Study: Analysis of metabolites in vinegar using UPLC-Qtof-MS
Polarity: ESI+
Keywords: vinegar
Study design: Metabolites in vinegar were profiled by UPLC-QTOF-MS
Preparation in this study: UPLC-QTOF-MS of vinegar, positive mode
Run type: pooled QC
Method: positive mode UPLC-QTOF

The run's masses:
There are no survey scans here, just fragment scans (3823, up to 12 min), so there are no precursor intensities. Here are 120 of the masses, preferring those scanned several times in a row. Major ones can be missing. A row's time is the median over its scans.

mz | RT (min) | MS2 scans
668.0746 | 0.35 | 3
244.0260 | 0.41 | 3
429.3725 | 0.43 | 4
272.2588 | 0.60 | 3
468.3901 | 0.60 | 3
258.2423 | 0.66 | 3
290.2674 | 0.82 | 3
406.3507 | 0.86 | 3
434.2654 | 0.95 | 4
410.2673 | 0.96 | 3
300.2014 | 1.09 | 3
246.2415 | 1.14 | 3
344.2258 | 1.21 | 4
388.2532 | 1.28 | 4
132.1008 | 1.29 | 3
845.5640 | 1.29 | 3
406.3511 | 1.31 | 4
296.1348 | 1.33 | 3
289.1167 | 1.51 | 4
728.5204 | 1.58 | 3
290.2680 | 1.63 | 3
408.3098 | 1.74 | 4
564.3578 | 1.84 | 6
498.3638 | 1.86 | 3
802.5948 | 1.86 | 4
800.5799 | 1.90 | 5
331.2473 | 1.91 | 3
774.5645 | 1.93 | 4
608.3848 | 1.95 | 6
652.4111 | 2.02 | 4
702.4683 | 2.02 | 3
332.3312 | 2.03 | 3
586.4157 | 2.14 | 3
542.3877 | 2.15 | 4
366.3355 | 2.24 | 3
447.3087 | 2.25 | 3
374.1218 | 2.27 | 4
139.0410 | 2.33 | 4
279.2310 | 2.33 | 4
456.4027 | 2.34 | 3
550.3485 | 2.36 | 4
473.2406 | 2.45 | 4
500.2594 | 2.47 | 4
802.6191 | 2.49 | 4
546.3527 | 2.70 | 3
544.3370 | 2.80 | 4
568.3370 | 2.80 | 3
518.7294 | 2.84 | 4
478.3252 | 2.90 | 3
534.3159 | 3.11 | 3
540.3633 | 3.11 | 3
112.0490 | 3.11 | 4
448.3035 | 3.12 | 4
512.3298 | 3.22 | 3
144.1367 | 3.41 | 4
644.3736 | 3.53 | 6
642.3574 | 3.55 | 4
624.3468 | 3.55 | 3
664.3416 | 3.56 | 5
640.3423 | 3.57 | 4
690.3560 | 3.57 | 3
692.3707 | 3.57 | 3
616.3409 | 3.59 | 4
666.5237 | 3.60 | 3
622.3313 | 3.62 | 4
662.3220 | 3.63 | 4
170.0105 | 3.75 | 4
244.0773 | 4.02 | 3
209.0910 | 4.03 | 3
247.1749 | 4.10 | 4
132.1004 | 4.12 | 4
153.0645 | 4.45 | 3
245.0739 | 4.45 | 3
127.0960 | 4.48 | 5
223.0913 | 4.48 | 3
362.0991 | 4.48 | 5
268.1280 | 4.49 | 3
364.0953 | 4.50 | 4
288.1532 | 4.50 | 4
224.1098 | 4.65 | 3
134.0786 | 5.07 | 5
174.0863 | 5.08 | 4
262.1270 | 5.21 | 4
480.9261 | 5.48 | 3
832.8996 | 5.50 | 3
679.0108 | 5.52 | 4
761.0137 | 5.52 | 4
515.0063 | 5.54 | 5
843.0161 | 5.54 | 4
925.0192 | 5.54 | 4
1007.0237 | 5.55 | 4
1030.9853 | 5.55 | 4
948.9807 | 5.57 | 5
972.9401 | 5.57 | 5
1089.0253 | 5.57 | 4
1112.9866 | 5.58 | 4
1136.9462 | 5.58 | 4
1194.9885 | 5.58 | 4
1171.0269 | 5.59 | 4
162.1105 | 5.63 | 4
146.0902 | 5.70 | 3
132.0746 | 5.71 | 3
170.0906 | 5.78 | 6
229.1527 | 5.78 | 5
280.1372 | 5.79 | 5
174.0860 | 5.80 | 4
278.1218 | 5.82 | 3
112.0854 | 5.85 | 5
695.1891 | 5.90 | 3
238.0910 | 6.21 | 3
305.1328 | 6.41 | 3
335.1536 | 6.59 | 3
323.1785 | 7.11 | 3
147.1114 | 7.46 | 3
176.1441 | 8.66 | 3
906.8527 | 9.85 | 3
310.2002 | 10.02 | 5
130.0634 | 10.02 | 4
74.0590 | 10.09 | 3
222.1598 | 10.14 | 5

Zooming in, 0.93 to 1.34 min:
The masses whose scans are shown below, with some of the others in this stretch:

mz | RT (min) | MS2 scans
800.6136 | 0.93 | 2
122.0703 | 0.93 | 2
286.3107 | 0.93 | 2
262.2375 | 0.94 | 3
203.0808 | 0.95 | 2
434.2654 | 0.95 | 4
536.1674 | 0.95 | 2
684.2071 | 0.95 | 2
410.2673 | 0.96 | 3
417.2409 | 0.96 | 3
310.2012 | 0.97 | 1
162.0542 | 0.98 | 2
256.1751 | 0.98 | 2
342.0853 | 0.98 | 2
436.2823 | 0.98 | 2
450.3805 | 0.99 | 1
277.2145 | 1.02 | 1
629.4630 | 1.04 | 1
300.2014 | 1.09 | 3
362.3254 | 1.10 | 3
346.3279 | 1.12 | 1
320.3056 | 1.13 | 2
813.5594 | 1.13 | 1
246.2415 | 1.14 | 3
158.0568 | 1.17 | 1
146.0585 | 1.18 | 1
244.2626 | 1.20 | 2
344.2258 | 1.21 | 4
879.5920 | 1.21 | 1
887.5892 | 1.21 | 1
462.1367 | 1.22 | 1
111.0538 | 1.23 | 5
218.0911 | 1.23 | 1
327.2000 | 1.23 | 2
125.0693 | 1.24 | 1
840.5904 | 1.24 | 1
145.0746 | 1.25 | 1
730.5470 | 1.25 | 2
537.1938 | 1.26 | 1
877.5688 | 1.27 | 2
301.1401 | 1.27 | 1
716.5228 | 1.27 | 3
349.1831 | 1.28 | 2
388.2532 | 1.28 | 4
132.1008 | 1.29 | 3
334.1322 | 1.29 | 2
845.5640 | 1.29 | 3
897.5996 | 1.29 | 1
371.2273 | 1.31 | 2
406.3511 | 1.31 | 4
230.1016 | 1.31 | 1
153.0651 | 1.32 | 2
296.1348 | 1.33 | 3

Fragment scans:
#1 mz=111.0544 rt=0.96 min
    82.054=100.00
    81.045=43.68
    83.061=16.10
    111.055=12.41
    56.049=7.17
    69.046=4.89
Ion C5H7N2O+, likely [M+H]+ of C5H6N2O; structure open. (p = 0.99). Class: Azoles.
Structure candidates for C5H6N2O [M+H]+, most likely first:
  0.49 Imidazole-4-acetaldehyde, O=CCc1c[nH]cn1
  0.51 other
Fragment ions:
  56.049 C3H6N+ loss of C2HNO
  81.045 C4H5N2+ loss of CH2O
  83.061 C4H7N2+ loss of CO
  111.055 C5H7N2O+ precursor

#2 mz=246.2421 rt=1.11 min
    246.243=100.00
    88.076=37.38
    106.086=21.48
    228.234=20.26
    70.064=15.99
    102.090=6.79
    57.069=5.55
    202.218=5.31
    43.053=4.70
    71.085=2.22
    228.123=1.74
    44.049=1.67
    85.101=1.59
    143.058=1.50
Ion formula C14H32NO2+; adduct and structure open. (p = 1.00).
Fragment ions:
  43.053 C3H7+
  57.069 C4H9+
  71.085 C5H11+
  85.101 C6H13+
  246.243 C14H32NO2+ precursor

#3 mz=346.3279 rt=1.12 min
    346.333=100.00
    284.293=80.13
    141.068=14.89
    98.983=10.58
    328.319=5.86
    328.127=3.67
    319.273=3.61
[M+H]+ of C20H43NO3; a weak lead is 2-[2-(2-hydroxyethoxy)ethyl-tetradecylamino]ethanol, CCCCCCCCCCCCCCN(CCO)CCOCCO or something close to it. (p = 0.62). Class: Organonitrogen compounds.
Fragment ions:
  284.293 C18H38NO+ loss of C2H6O2
  328.319 C20H42NO2+ loss of H2O
  346.333 C20H44NO3+ precursor

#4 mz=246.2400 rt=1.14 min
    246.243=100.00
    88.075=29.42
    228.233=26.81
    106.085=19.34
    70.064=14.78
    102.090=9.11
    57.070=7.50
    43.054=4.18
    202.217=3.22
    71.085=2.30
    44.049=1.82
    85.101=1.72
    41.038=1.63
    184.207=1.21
Ion formula C14H32NO2+; adduct and structure open. (p = 1.00).
Fragment ions:
  41.038 C3H5+
  43.054 C3H7+
  57.070 C4H9+
  71.085 C5H11+
  85.101 C6H13+
  184.207 C12H26N+ loss of C2H6O2
  202.217 C12H28NO+ loss of C2H4O
  228.233 C14H30NO+ loss of H2O
  246.243 C14H32NO2+ precursor

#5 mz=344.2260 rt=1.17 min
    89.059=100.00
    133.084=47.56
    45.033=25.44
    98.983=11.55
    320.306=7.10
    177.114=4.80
[M+NH4]+ of C14H30O8: heptaethylene glycol, OCCOCCOCCOCCOCCOCCOCCO. (p = 0.93). Class: Organooxygen compounds.
Structure candidates for C14H30O8 [M+NH4]+, most likely first:
  0.93 heptaethylene glycol, OCCOCCOCCOCCOCCOCCOCCO
  0.07 other
Fragment ions:
  45.033 C2H5O+
  89.059 C4H9O2+ (piece *CCOCCO)
  133.084 C6H13O3+ (piece *CCOCCOCCO)

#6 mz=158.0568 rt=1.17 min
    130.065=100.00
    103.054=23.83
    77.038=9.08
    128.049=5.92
Ion formula C10H8NO+; adduct and structure open. (p = 1.00).
Fragment ions:
  77.038 C6H5+ loss of C4H3NO
  103.054 C8H7+ loss of C2HNO
  128.049 C9H6N+ loss of CH2O
  130.065 C9H8N+ loss of CO

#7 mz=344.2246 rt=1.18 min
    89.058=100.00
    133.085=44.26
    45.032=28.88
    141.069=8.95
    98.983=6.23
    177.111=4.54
[M+NH4]+ of C14H30O8, probably heptaethylene glycol, OCCOCCOCCOCCOCCOCCOCCO. (p = 0.89). Class: Organooxygen compounds.
Structure candidates for C14H30O8 [M+NH4]+, most likely first:
  0.89 heptaethylene glycol, OCCOCCOCCOCCOCCOCCOCCO
  0.11 other
Fragment ions:
  45.032 C2H5O+
  89.058 C4H9O2+ (piece *CCOCCO)
  133.085 C6H13O3+ (piece *CCOCCOCCO)
  141.069 C11H9+
  177.111 C8H17O4+ (piece *CCOCCOCCOCCO)

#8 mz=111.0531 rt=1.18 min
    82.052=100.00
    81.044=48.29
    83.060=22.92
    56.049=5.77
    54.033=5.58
Ion C5H7N2O+, likely [M+H]+ of C5H6N2O; structure open. (p = 1.00). Class: Azoles.
Structure candidates for C5H6N2O [M+H]+, most likely first:
  0.49 Imidazole-4-acetaldehyde, O=CCc1c[nH]cn1
  0.51 other
Fragment ions:
  54.033 C3H4N+ loss of C2H3NO
  56.049 C3H6N+ loss of C2HNO
  81.044 C4H5N2+ loss of CH2O
  83.060 C4H7N2+ loss of CO

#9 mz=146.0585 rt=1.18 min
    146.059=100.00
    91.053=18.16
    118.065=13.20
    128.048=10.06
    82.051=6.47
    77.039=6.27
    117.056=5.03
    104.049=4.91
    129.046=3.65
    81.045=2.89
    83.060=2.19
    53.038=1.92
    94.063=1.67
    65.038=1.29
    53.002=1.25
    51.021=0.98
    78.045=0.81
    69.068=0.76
Ion formula probably C9H8NO+. (p = 0.57).
Fragment ions:
  51.021 C4H3+ loss of C5H5NO
  53.002 C3HO+ loss of C6H7N
  53.038 C4H5+ loss of C5H3NO
  65.038 C5H5+ loss of C4H3NO
  77.039 C6H5+ loss of C3H3NO
  91.053 C7H7+ loss of C2HNO
  104.049 C7H6N+ loss of C2H2O
  118.065 C8H8N+ loss of CO
  128.048 C9H6N+ loss of H2O
  146.059 C9H8NO+ precursor

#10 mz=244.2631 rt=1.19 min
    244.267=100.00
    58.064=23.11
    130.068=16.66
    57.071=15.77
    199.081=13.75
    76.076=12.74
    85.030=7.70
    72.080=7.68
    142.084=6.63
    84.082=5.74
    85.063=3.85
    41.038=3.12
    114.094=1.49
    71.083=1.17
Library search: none. Formula: undetermined. Small ions: 76.076 C3H10NO+, 72.080 C4H10N+, 71.083 C5H11+, 58.064 C3H8N+, 57.071 C4H9+, 41.038 C3H5+.

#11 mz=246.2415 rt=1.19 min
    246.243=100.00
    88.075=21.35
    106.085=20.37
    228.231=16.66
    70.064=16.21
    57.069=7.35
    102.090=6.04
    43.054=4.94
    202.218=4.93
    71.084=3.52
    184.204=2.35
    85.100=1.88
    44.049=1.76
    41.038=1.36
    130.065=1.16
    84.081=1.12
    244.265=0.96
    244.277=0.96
Ion formula C14H32NO2+; adduct and structure open. (p = 1.00).
Fragment ions:
  41.038 C3H5+
  43.054 C3H7+
  57.069 C4H9+
  71.084 C5H11+
  85.100 C6H13+
  184.204 C12H26N+ loss of C2H6O2
  202.218 C12H28NO+ loss of C2H4O
  228.231 C14H30NO+ loss of H2O
  246.243 C14H32NO2+ precursor

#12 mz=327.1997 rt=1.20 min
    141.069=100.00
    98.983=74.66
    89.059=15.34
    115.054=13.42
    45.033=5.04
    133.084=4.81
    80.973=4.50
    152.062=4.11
Appears at about the same time as scan 5, and the two masses fit one molecule, C14H30O8, as [M+NH4]+ there and [M+H]+ here. [M+H]+ of C14H30O8, probably heptaethylene glycol, OCCOCCOCCOCCOCCOCCOCCO. (p = 0.89). Class: Organooxygen compounds. This scan alone may not settle the call.
Structure candidates for C14H30O8 [M+H]+, most likely first:
  0.89 heptaethylene glycol, OCCOCCOCCOCCOCCOCCOCCO
  0.11 other
Fragment ions:
  45.033 C2H5O+
  89.059 C4H9O2+ (piece *CCOCCO)
  115.054 C9H7+
  133.084 C6H13O3+ (piece *CCOCCOCCO)
  141.069 C11H9+

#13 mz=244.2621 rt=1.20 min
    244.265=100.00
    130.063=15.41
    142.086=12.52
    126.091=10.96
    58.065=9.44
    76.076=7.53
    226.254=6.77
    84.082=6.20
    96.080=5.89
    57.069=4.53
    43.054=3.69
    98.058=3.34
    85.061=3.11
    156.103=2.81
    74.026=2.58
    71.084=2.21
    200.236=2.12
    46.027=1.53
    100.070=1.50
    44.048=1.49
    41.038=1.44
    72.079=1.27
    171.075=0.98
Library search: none. Formula: undetermined. Losses from the precursor: H2O to 226.254. Small ions: 76.076 C3H10NO+, 72.079 C4H10N+, 71.084 C5H11+, 58.065 C3H8N+, 57.069 C4H9+, 44.048 C2H6N+, 43.054 C3H7+, 41.038 C3H5+.

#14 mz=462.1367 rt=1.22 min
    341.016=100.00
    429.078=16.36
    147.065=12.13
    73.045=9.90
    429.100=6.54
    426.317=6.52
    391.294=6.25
Reads as siloxane background ion. (p = 0.95)

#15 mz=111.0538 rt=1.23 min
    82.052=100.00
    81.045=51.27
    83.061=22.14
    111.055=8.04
Ion C5H7N2O+, likely [M+H]+ of C5H6N2O; structure open. (p = 1.00). Class: Azoles.
Structure candidates for C5H6N2O [M+H]+, most likely first:
  0.49 Imidazole-4-acetaldehyde, O=CCc1c[nH]cn1
  0.51 other
Fragment ions:
  81.045 C4H5N2+ loss of CH2O
  83.061 C4H7N2+ loss of CO
  111.055 C5H7N2O+ precursor

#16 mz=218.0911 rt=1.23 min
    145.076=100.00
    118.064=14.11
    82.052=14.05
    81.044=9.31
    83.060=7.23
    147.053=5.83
Ion formula probably C11H12N3O2+. The call may need more than this one scan. (p = 0.59).
Fragment ions:
  81.044 C4H5N2+
  83.060 C4H7N2+
  118.064 C8H8N+
  145.076 C9H9N2+ loss of C2H3NO2
  147.053 C8H7N2O+ loss of C3H5NO

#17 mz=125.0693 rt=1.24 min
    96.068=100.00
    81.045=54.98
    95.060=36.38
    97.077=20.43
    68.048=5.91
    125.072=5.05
Ion C6H9N2O+, likely [M+H]+ of C6H8N2O; structure open. (p = 0.96). Class: Azoles.
Structure candidates for C6H8N2O [M+H]+, most likely first:
  0.20 2-(3-methylimidazol-4-yl)acetaldehyde, Cn1cncc1CC=O
  0.19 Cn1cnc(CC=O)c1
  0.03 4-methylpyrazine-1-carbaldehyde, CN1C=CN(C=O)C=C1
  0.58 other
Fragment ions:
  68.048 C4H6N+ loss of C2H3NO
  81.045 C4H5N2+ loss of C2H4O
  95.060 C5H7N2+ loss of CH2O
  97.077 C5H9N2+ loss of CO

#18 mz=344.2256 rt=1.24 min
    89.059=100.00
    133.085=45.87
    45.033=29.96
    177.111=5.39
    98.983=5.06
[M+NH4]+ of C14H30O8: heptaethylene glycol, OCCOCCOCCOCCOCCOCCOCCO. (p = 0.95). Class: Organooxygen compounds.
Structure candidates for C14H30O8 [M+NH4]+, most likely first:
  0.95 heptaethylene glycol, OCCOCCOCCOCCOCCOCCOCCO
  0.05 other
Fragment ions:
  45.033 C2H5O+
  89.059 C4H9O2+ (piece *CCOCCO)
  133.085 C6H13O3+ (piece *CCOCCOCCO)
  177.111 C8H17O4+ (piece *CCOCCOCCOCCO)

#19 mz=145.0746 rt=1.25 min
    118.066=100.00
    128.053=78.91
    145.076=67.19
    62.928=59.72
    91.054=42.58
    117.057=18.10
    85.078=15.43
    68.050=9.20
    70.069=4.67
Ion C9H9N2+, likely [M+H]+ of C9H8N2; structure open. (p = 0.98).
Fragment ions:
  68.050 C4H6N+ loss of C5H3N
  91.054 C7H7+ loss of C2H2N2
  118.066 C8H8N+ loss of HCN
  145.076 C9H9N2+ precursor

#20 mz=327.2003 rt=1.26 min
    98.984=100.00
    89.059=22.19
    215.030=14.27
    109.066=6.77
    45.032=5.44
Elutes with scan 5, and the two masses fit one molecule, C14H30O8, as [M+NH4]+ there and [M+H]+ here. The ion is then C14H31O8+.

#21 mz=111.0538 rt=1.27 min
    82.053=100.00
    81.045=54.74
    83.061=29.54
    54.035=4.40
Ion C5H7N2O+, likely [M+H]+ of C5H6N2O; structure open. (p = 1.00). Class: Azoles.
Structure candidates for C5H6N2O [M+H]+, most likely first:
  0.49 Imidazole-4-acetaldehyde, O=CCc1c[nH]cn1
  0.51 other
Fragment ions:
  54.035 C3H4N+ loss of C2H3NO
  81.045 C4H5N2+ loss of CH2O
  83.061 C4H7N2+ loss of CO

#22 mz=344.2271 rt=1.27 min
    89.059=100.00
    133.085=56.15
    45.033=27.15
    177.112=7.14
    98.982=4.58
[M+NH4]+ of C14H30O8: heptaethylene glycol, OCCOCCOCCOCCOCCOCCOCCO. (p = 0.92). Class: Organooxygen compounds.
Structure candidates for C14H30O8 [M+NH4]+, most likely first:
  0.92 heptaethylene glycol, OCCOCCOCCOCCOCCOCCOCCO
  0.08 other
Fragment ions:
  45.033 C2H5O+
  89.059 C4H9O2+ (piece *CCOCCO)
  133.085 C6H13O3+ (piece *CCOCCOCCO)
  177.112 C8H17O4+ (piece *CCOCCOCCOCCO)

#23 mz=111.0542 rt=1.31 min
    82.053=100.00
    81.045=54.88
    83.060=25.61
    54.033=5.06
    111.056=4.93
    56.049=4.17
Ion C5H7N2O+, likely [M+H]+ of C5H6N2O; structure open. (p = 1.00). Class: Azoles.
Structure candidates for C5H6N2O [M+H]+, most likely first:
  0.49 Imidazole-4-acetaldehyde, O=CCc1c[nH]cn1
  0.51 other
Fragment ions:
  54.033 C3H4N+ loss of C2H3NO
  56.049 C3H6N+ loss of C2HNO
  81.045 C4H5N2+ loss of CH2O
  83.060 C4H7N2+ loss of CO
  111.056 C5H7N2O+ precursor

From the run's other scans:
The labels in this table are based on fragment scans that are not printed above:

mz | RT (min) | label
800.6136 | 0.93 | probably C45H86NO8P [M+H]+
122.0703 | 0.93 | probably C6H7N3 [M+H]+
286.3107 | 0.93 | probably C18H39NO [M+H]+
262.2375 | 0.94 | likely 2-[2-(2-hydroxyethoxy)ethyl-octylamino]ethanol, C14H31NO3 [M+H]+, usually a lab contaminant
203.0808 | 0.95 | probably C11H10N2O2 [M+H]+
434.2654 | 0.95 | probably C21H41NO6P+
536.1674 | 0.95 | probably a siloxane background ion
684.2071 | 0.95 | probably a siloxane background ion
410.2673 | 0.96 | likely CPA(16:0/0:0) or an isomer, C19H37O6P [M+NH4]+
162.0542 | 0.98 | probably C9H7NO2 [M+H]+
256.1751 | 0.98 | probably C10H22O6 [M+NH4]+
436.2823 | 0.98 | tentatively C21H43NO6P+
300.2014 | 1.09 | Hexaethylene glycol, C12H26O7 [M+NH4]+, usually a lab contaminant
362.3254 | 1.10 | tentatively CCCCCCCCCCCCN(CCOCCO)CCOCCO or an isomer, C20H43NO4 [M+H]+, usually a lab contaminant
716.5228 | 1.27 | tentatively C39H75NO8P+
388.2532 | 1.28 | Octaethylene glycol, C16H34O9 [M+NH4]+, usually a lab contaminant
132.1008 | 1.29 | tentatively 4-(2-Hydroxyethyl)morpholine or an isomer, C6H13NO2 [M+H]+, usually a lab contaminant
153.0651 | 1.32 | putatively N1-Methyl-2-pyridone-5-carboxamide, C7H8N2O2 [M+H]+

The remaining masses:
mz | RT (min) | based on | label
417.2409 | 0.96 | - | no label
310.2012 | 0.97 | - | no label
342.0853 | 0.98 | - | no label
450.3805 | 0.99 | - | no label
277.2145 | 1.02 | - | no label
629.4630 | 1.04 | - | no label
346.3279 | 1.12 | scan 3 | tentatively 2-[2-(2-hydroxyethoxy)ethyl-tetradecylamino]ethanol or an isomer, C20H43NO3 [M+H]+, usually a lab contaminant
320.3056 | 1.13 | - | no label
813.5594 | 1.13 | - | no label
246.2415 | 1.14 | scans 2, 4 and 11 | C14H32NO2+
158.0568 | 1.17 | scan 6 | C10H8NO+
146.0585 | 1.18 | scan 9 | tentatively C9H8NO+
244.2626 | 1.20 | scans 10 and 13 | no label
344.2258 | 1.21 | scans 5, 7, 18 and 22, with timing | probably [M+NH4]+ of the molecule that gives 327.2000 (likely heptaethylene glycol), usually a lab contaminant
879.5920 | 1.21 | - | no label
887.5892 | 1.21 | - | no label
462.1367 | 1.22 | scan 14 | probably a siloxane background ion
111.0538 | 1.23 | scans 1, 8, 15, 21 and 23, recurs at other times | probably C5H6N2O [M+H]+ (perhaps background, or a peak's tail)
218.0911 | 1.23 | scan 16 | tentatively C11H12N3O2+
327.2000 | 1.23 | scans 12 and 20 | likely heptaethylene glycol, C14H30O8 [M+H]+, usually a lab contaminant
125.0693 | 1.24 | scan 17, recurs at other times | probably C6H8N2O [M+H]+ (perhaps background, or a peak's tail)
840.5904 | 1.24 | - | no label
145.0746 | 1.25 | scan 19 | probably C9H8N2 [M+H]+
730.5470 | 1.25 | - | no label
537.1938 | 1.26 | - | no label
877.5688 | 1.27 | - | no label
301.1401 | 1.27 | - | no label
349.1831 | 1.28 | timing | probably [M+Na]+ of the molecule that gives 327.2000 (likely heptaethylene glycol), usually a lab contaminant
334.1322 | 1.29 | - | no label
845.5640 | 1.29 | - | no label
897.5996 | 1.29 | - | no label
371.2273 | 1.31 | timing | probably [M+H]+ of the molecule that gives 388.2532 (Octaethylene glycol), usually a lab contaminant
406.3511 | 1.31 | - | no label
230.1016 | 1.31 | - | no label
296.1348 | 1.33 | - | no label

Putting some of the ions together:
- At 1.23 min, 3 masses probably come from one molecule, likely heptaethylene glycol (C14H30O8), usually a lab contaminant: 327.2000 [M+H]+, 349.1831 [M+Na]+ and 344.2258 [M+NH4]+.
- At 1.28 min, 2 masses probably come from one molecule, Octaethylene glycol (C16H34O9), usually a lab contaminant: 388.2532 [M+NH4]+ and 371.2273 [M+H]+.